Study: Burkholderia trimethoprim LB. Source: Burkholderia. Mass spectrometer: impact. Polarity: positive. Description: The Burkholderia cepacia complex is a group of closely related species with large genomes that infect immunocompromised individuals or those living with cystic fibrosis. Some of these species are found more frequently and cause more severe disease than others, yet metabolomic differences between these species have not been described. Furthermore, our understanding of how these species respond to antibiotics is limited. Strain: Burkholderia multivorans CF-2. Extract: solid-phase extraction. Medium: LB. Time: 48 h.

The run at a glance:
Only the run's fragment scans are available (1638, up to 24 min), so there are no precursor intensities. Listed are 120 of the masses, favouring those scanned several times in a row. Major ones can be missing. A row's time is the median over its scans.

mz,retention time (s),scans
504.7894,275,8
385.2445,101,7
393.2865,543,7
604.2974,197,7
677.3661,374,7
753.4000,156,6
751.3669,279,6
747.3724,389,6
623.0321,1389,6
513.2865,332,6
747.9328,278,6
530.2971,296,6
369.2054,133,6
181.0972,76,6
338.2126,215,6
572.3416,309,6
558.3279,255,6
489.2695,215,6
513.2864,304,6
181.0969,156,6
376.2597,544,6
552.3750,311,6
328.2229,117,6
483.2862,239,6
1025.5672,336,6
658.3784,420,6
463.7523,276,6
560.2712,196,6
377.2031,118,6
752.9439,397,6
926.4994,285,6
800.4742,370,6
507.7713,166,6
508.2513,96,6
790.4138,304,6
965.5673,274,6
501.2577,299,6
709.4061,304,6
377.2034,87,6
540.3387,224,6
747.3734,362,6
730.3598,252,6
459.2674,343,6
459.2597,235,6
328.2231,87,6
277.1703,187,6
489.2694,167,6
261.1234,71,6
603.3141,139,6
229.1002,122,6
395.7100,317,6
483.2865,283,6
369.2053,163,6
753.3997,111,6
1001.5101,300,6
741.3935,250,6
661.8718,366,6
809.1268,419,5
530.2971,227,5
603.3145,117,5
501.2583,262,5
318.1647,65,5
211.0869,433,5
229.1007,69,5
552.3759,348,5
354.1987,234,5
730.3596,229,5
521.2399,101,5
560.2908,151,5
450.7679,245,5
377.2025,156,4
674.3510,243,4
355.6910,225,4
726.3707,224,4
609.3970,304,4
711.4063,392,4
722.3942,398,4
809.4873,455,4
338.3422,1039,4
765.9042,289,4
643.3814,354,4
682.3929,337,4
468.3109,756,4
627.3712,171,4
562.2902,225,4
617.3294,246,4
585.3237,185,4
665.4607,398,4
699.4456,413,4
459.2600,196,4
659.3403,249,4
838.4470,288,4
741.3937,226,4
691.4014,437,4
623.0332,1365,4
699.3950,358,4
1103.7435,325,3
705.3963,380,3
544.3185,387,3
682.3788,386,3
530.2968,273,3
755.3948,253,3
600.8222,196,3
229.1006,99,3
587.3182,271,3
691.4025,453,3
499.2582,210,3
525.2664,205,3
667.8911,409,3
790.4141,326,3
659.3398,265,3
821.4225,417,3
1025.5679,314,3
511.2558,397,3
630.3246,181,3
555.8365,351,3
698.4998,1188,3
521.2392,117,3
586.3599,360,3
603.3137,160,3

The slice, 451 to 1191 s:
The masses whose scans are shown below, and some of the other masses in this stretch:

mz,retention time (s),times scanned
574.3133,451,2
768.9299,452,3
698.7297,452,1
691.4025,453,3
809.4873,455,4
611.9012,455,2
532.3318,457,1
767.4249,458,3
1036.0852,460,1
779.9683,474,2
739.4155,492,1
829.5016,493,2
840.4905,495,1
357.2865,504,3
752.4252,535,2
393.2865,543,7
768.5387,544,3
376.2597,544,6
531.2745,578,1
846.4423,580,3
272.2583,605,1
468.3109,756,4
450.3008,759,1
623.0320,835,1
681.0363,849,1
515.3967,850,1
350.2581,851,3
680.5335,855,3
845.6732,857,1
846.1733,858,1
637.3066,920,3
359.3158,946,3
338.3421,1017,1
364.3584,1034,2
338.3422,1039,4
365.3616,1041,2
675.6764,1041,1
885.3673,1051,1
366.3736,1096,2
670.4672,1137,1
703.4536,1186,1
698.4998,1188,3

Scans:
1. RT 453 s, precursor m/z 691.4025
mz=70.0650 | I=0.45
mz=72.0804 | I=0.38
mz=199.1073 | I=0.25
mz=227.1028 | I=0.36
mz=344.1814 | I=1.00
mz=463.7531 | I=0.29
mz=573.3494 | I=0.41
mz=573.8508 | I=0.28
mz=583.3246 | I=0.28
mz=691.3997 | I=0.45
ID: Small ions: 72.0804 C4H10N+, 70.0650 C4H8N+. Commonly read as 70.0650 (proline immonium), though other structures fit.

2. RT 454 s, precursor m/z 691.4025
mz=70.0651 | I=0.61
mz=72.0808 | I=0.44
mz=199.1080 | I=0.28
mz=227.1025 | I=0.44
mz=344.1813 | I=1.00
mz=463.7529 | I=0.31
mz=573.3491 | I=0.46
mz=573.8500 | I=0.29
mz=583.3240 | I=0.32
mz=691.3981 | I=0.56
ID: Small ions: 72.0808 C4H10N+, 70.0651 C4H8N+. Commonly read as 70.0651 (proline immonium), though other structures fit.

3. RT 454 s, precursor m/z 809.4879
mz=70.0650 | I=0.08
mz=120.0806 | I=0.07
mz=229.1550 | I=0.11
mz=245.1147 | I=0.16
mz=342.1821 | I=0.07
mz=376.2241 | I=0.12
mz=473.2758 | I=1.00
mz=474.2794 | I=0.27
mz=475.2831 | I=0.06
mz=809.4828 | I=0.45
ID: Small ions: 70.0650 C4H8N+.

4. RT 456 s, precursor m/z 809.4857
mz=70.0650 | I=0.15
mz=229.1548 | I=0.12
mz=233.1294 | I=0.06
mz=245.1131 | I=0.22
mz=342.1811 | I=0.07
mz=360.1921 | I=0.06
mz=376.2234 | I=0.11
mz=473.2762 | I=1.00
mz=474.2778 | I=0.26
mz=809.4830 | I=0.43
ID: Small ions: 70.0650 C4H8N+. Commonly read as 70.0650 (proline immonium), though other structures fit.

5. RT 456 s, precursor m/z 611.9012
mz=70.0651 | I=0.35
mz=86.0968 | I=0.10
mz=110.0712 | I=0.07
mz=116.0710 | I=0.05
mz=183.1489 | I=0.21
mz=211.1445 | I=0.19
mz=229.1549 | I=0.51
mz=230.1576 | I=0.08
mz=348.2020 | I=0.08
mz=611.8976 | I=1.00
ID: Small ions: 116.0710 C5H10NO2+, 86.0968 C5H12N+, 70.0651 C4H8N+. Commonly read as 86.0968 (leucine or isoleucine immonium), 70.0651 (proline immonium), though other structures fit.

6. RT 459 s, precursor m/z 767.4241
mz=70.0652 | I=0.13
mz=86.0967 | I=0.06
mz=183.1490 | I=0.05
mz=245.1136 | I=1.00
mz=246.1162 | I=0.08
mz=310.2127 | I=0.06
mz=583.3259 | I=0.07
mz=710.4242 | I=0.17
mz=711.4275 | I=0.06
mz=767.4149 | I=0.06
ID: Small ions: 86.0967 C5H12N+, 70.0652 C4H8N+.

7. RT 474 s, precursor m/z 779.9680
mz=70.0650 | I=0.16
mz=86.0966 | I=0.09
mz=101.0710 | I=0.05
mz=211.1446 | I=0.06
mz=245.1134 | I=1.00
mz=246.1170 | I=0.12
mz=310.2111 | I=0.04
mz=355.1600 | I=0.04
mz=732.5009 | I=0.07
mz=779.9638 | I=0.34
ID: Small ions: 86.0966 C5H12N+, 70.0650 C4H8N+. Commonly read as 70.0650 (proline immonium), though other structures fit.

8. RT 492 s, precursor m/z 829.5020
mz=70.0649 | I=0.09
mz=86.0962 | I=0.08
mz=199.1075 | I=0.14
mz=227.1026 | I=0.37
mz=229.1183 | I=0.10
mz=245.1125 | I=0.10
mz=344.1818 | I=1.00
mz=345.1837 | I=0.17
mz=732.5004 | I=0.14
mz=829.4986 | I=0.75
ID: Small ions: 86.0962 C5H12N+, 70.0649 C4H8N+.

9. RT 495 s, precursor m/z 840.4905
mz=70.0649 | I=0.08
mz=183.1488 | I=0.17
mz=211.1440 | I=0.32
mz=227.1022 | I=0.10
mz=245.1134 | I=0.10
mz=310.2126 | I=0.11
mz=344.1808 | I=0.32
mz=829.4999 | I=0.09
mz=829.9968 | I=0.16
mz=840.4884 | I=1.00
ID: Small ions: 70.0649 C4H8N+. Commonly read as 70.0649 (proline immonium), though other structures fit.

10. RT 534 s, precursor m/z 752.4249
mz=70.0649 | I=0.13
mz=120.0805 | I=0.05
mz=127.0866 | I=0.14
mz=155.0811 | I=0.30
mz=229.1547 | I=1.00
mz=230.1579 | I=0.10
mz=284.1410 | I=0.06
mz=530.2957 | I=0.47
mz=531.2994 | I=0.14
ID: Small ions: 70.0649 C4H8N+.

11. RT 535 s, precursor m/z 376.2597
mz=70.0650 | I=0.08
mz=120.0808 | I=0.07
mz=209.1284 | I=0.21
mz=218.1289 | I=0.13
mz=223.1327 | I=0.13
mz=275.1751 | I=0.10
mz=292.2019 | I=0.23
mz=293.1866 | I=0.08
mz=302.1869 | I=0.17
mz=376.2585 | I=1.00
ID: [M+H]+ of C21H33N3O3; best candidate, uncertain: CC(C)(C)C(=O)Nc1cc(NC(=O)C(C)(C)C)cc(NC(=O)C(C)(C)C)c1. Likely class: Benzene and substituted derivatives.
Possible structures for C21H33N3O3 [M+H]+ (probability): CC(C)(C)C(=O)Nc1cc(NC(=O)C(C)(C)C)cc(NC(=O)C(C)(C)C)c1, p=68%; other, p=32%
Peaks: 70.0650 = C4H8N+; 209.1284 = C11H17N2O2+ (C10H17NO lost); 218.1289 = C12H16N3O+ (C9H18O2 lost); 223.1327 = C13H19O3+ (C8H15N3 lost); 275.1751 = C16H23N2O2+ (C5H11NO lost); 292.2019 = C16H26N3O2+ (C5H8O lost); 293.1866 = C16H25N2O3+ (C5H9N lost); 302.1869 = C17H24N3O2+ (C4H10O lost); 376.2585 = C21H34N3O3+ (precursor)

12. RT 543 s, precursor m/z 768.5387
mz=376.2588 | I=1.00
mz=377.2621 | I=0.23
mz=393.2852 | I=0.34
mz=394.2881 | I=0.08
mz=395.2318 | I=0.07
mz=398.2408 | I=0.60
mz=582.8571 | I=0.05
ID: Elutes with scan 11, and together they fit one molecule, C21H33N3O3, as [M+H]+ there and [2M+NH4]+ here. [2M+NH4]+ of C21H33N3O3; best candidate, uncertain: CC(C)(C)C(=O)Nc1cc(NC(=O)C(C)(C)C)cc(NC(=O)C(C)(C)C)c1. Another ion of the same compound would help confirm this.
Peaks: 376.2588 = C21H34N3O3+; 393.2852 = C21H37N4O3+; 395.2318 = C24H31N2O3+

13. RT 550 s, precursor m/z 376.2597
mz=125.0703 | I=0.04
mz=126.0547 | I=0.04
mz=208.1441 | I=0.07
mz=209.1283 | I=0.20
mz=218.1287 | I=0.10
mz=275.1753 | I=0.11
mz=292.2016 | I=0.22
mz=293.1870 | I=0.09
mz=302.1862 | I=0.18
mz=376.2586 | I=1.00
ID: Likely CC(C)(C)C(=O)Nc1cc(NC(=O)C(C)(C)C)cc(NC(=O)C(C)(C)C)c1 (C21H33N3O3, [M+H]+). Likely class: Benzene and substituted derivatives.
Possible structures for C21H33N3O3 [M+H]+ (probability): CC(C)(C)C(=O)Nc1cc(NC(=O)C(C)(C)C)cc(NC(=O)C(C)(C)C)c1, p=71%; other, p=29%
Peaks: 125.0703 = C6H9N2O+; 126.0547 = C6H8NO2+; 208.1441 = C11H18N3O+ (C10H16O2 lost); 209.1283 = C11H17N2O2+ (C10H17NO lost); 218.1287 = C12H16N3O+ (C9H18O2 lost); 275.1753 = C16H23N2O2+ (C5H11NO lost); 292.2016 = C16H26N3O2+ (C5H8O lost); 293.1870 = C16H25N2O3+ (C5H9N lost); 302.1862 = C17H24N3O2+ (C4H10O lost); 376.2586 = C21H34N3O3+ (precursor)

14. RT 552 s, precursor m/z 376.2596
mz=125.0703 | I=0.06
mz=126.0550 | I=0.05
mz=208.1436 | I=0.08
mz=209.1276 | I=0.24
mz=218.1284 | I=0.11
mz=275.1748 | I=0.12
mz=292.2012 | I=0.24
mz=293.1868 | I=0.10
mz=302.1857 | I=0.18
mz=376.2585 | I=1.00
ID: Likely CC(C)(C)C(=O)Nc1cc(NC(=O)C(C)(C)C)cc(NC(=O)C(C)(C)C)c1 (C21H33N3O3, [M+H]+). Likely class: Benzene and substituted derivatives.
Possible structures for C21H33N3O3 [M+H]+ (probability): CC(C)(C)C(=O)Nc1cc(NC(=O)C(C)(C)C)cc(NC(=O)C(C)(C)C)c1, p=71%; other, p=29%
Peaks: 125.0703 = C6H9N2O+; 126.0550 = C6H8NO2+; 208.1436 = C11H18N3O+ (C10H16O2 lost); 209.1276 = C11H17N2O2+ (C10H17NO lost); 218.1284 = C12H16N3O+ (C9H18O2 lost); 275.1748 = C16H23N2O2+ (C5H11NO lost); 292.2012 = C16H26N3O2+ (C5H8O lost); 293.1868 = C16H25N2O3+ (C5H9N lost); 302.1857 = C17H24N3O2+ (C4H10O lost); 376.2585 = C21H34N3O3+ (precursor)

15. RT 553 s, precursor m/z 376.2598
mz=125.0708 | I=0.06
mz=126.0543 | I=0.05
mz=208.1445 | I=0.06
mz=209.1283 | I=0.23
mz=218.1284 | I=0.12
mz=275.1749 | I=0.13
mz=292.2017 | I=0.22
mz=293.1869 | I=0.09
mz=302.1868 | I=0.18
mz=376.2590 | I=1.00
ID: Likely CC(C)(C)C(=O)Nc1cc(NC(=O)C(C)(C)C)cc(NC(=O)C(C)(C)C)c1 (C21H33N3O3, [M+H]+). Likely class: Benzene and substituted derivatives.
Possible structures for C21H33N3O3 [M+H]+ (probability): CC(C)(C)C(=O)Nc1cc(NC(=O)C(C)(C)C)cc(NC(=O)C(C)(C)C)c1, p=71%; other, p=29%
Peaks: 125.0708 = C6H9N2O+; 126.0543 = C6H8NO2+; 208.1445 = C11H18N3O+ (C10H16O2 lost); 209.1283 = C11H17N2O2+ (C10H17NO lost); 218.1284 = C12H16N3O+ (C9H18O2 lost); 275.1749 = C16H23N2O2+ (C5H11NO lost); 292.2017 = C16H26N3O2+ (C5H8O lost); 293.1869 = C16H25N2O3+ (C5H9N lost); 302.1868 = C17H24N3O2+ (C4H10O lost); 376.2590 = C21H34N3O3+ (precursor)

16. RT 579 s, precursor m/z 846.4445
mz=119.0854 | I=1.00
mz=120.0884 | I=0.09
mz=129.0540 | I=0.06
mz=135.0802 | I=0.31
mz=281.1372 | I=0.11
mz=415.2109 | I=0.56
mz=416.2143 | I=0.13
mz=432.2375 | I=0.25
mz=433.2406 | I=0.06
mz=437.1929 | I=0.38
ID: Tentative composition C48H64NO12+. Another ion of the same compound would help confirm this.
Peaks: 119.0854 = C9H11+; 129.0540 = C6H9O3+; 135.0802 = C9H11O+; 281.1372 = C15H21O5+; 415.2109 = C24H31O6+; 432.2375 = C24H34NO6+; 437.1929 = C26H29O6+

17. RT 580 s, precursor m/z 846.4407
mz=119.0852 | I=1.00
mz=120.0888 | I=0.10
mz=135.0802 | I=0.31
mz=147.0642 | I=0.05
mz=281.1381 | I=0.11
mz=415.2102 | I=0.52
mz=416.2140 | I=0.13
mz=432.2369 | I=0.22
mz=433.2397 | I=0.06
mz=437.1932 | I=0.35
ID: Tentative composition C48H64NO12+. Another ion of the same compound would help confirm this.
Peaks: 119.0852 = C9H11+; 135.0802 = C9H11O+; 147.0642 = C6H11O4+; 281.1381 = C15H21O5+; 415.2102 = C24H31O6+; 432.2369 = C24H34NO6+; 437.1932 = C26H29O6+

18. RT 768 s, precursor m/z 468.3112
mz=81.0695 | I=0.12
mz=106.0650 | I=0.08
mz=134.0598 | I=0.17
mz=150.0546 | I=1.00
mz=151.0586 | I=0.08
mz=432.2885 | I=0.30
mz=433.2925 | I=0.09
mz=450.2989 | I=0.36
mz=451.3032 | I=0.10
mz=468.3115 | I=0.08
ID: C29H42NO4+; most likely C29H41NO4 as [M+H]+. No structure assigned. Likely class: Prenol lipids.
Possible structures for C29H41NO4 [M+H]+ (probability): Xanthomonic acid, CC(=CCCC(C)=CCc1cc(C(=O)O)ccc1N)CCC=C(C)CCC=C(C)CCC(=O)O, p=48%; other, p=52%
Peaks: 81.0695 = C6H9+; 106.0650 = C7H8N+; 134.0598 = C8H8NO+; 150.0546 = C8H8NO2+; 432.2885 = C29H38NO2+ (2 H2O lost); 450.2989 = C29H40NO3+ (H2O lost); 468.3115 = C29H42NO4+ (precursor)

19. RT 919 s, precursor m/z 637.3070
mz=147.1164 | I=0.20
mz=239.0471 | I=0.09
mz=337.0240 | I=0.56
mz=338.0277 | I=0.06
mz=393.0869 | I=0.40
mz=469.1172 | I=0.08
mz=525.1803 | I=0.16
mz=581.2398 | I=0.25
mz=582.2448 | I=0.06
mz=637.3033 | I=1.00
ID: Tentative composition C33H51O8P2+.
Possible structures for C33H50O8P2 [M+H]+ (probability): CC(C)(C)c1ccc(OP2(=O)OCC3(CO2)COP(=O)(Oc2ccc(C(C)(C)C)cc2C(C)(C)C)OC3)c(C(C)(C)C)c1, p=47%; other, p=53%
Peaks: 147.1164 = C11H15+; 239.0471 = C11H12O4P+; 393.0869 = C15H23O8P2+; 469.1172 = C21H27O8P2+ (C12H24 lost); 525.1803 = C25H35O8P2+ (C8H16 lost); 581.2398 = C29H43O8P2+ (C4H8 lost); 637.3033 = C33H51O8P2+ (precursor)

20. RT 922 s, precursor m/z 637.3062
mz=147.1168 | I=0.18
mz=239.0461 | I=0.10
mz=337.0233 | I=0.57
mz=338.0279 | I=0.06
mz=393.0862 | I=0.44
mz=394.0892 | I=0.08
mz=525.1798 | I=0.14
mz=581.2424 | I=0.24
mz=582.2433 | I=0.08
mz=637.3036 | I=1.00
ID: Tentative composition C33H51O8P2+.
Possible structures for C33H50O8P2 [M+H]+ (probability): CC(C)(C)c1ccc(OP2(=O)OCC3(CO2)COP(=O)(Oc2ccc(C(C)(C)C)cc2C(C)(C)C)OC3)c(C(C)(C)C)c1, p=47%; other, p=53%
Peaks: 147.1168 = C11H15+; 239.0461 = C11H12O4P+; 393.0862 = C15H23O8P2+; 525.1798 = C25H35O8P2+ (C8H16 lost); 581.2424 = C29H43O8P2+ (C4H8 lost); 637.3036 = C33H51O8P2+ (precursor)

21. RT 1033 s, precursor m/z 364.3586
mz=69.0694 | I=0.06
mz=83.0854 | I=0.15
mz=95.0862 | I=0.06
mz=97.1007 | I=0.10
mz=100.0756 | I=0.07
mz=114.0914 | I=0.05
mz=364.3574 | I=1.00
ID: Ion formula C24H46NO+; adduct and structure open. This scan alone may not settle the call.
Peaks: 69.0694 = C5H9+; 83.0854 = C6H11+; 95.0862 = C7H11+; 97.1007 = C7H13+; 100.0756 = C5H10NO+; 114.0914 = C6H12NO+; 364.3574 = C24H46NO+ (precursor)

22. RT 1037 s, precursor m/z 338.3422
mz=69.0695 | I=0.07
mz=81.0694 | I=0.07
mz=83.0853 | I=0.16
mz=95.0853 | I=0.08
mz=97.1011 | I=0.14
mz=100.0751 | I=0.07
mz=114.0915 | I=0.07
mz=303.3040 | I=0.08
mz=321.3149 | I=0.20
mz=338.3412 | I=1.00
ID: C22H44NO+; most likely C22H43NO as [M+H]+. No structure assigned. Likely class: Fatty Acyls.
Peaks: 69.0695 = C5H9+; 81.0694 = C6H9+; 83.0853 = C6H11+; 95.0853 = C7H11+; 97.1011 = C7H13+; 100.0751 = C5H10NO+; 114.0915 = C6H12NO+; 303.3040 = C22H39+ (H2O + NH3 lost); 321.3149 = C22H41O+ (NH3 lost); 338.3412 = C22H44NO+ (precursor)

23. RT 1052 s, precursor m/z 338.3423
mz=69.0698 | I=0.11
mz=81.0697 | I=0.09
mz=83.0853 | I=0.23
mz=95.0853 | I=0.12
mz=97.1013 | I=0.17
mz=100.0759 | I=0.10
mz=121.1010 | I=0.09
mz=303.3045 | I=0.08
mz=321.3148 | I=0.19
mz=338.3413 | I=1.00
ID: C22H44NO+; most likely C22H43NO as [M+H]+. No structure assigned. Likely class: Fatty Acyls.
Peaks: 69.0698 = C5H9+; 81.0697 = C6H9+; 83.0853 = C6H11+; 95.0853 = C7H11+; 97.1013 = C7H13+; 100.0759 = C5H10NO+; 121.1010 = C9H13+; 303.3045 = C22H39+ (H2O + NH3 lost); 321.3148 = C22H41O+ (NH3 lost); 338.3413 = C22H44NO+ (precursor)

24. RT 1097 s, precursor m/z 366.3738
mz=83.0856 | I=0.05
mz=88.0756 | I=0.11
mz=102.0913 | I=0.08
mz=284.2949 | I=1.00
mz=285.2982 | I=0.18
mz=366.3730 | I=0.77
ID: [M+H]+ of C24H47NO; probably N-cyclohexyloctadecanamide, CCCCCCCCCCCCCCCCCC(=O)NC1CCCCC1 or a near isomer. Likely class: Fatty Acyls.
Peaks: 83.0856 = C6H11+; 88.0756 = C4H10NO+; 102.0913 = C5H12NO+; 284.2949 = C18H38NO+ (C6H10 lost); 366.3730 = C24H48NO+ (precursor)

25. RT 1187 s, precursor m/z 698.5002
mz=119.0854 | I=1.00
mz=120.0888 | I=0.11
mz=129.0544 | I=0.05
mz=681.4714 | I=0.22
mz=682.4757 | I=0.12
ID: C42H68NO7+; most likely C42H64O7 as [M+NH4]+. No structure assigned.
Possible structures for C42H64O7 [M+NH4]+ (probability): CCCCCCCCCCCCCCCCCC(=O)OCC(O)C1OC(c2ccc(C)c(C)c2)OC2COC(c3ccc(C)c(C)c3)OC21, p=33%; other, p=67%
Peaks: 119.0854 = C9H11+; 129.0544 = C6H9O3+; 681.4714 = C42H65O7+ (NH3 lost); 682.4757 = C42H66O7+•

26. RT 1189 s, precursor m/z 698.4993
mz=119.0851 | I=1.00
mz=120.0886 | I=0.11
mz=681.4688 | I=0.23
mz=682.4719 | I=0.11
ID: C42H68NO7+; most likely C42H64O7 as [M+NH4]+. No structure assigned.
Possible structures for C42H64O7 [M+NH4]+ (probability): CCCCCCCCCCCCCCCCCC(=O)OCC(O)C1OC(c2ccc(C)c(C)c2)OC2COC(c3ccc(C)c(C)c3)OC21, p=33%; other, p=67%
Peaks: 119.0851 = C9H11+; 681.4688 = C42H65O7+ (NH3 lost)

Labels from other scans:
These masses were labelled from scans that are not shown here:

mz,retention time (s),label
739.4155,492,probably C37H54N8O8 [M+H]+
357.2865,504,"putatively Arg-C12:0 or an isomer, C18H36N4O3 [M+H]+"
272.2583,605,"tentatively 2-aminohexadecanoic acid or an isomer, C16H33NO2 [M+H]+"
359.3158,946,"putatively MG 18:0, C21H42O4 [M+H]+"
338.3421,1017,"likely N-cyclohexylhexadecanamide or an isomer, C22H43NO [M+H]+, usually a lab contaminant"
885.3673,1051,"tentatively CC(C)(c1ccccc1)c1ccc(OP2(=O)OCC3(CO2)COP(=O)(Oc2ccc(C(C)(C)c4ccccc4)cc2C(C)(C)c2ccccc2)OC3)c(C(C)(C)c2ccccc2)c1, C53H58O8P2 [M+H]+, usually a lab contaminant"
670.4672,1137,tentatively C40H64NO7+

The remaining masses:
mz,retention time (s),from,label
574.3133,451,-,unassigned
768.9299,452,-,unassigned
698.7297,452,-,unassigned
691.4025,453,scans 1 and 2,unassigned
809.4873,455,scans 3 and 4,unassigned
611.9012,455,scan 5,unassigned
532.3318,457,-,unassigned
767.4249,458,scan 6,unassigned
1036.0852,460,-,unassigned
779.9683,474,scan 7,unassigned
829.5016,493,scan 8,unassigned
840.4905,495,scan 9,unassigned
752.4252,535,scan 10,unassigned
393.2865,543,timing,"probably [M+NH4]+ of the molecule that gives 376.2597 (C21H33N3O3), usually a lab contaminant"
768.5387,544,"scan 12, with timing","probably [2M+NH4]+ of the molecule that gives 376.2597 (C21H33N3O3), usually a lab contaminant"
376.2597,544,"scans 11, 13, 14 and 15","likely CC(C)(C)C(=O)Nc1cc(NC(=O)C(C)(C)C)cc(NC(=O)C(C)(C)C)c1, C21H33N3O3 [M+H]+, usually a lab contaminant"
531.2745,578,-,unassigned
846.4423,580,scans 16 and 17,tentatively C48H64NO12+
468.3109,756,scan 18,probably C29H41NO4 [M+H]+
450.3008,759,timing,probably [M+H-H2O]+ of the molecule that gives 468.3109 (C29H41NO4)
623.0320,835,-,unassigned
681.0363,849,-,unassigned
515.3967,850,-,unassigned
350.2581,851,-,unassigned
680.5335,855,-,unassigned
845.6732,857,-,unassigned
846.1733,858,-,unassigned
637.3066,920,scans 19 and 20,tentatively C33H51O8P2+
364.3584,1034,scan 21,probably C24H46NO+
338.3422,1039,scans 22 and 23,probably C22H43NO [M+H]+
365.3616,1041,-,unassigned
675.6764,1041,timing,probably [2M+H]+ of the molecule that gives 338.3422 (C22H43NO)
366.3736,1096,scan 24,"likely N-cyclohexyloctadecanamide or an isomer, C24H47NO [M+H]+, usually a lab contaminant"
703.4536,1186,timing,probably [M+Na]+ of the molecule that gives 698.4998 (C42H64O7)
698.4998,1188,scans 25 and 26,probably C42H64O7 [M+NH4]+

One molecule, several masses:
- At 544 s, 3 masses probably come from one molecule, likely CC(C)(C)C(=O)Nc1cc(NC(=O)C(C)(C)C)cc(NC(=O)C(C)(C)C)c1 (C21H33N3O3), usually a lab contaminant: 376.2597 [M+H]+, 393.2865 [M+NH4]+ and 768.5387 [2M+NH4]+.
- At 756 s, 2 masses probably come from one molecule, C29H41NO4: 468.3109 [M+H]+ and 450.3008 [M+H-H2O]+.
- At 1039 s, 2 masses probably come from one molecule, C22H43NO: 338.3422 [M+H]+ and 675.6764 [2M+H]+.
- At 1188 s, 2 masses probably come from one molecule, C42H64O7: 698.4998 [M+NH4]+ and 703.4536 [M+Na]+.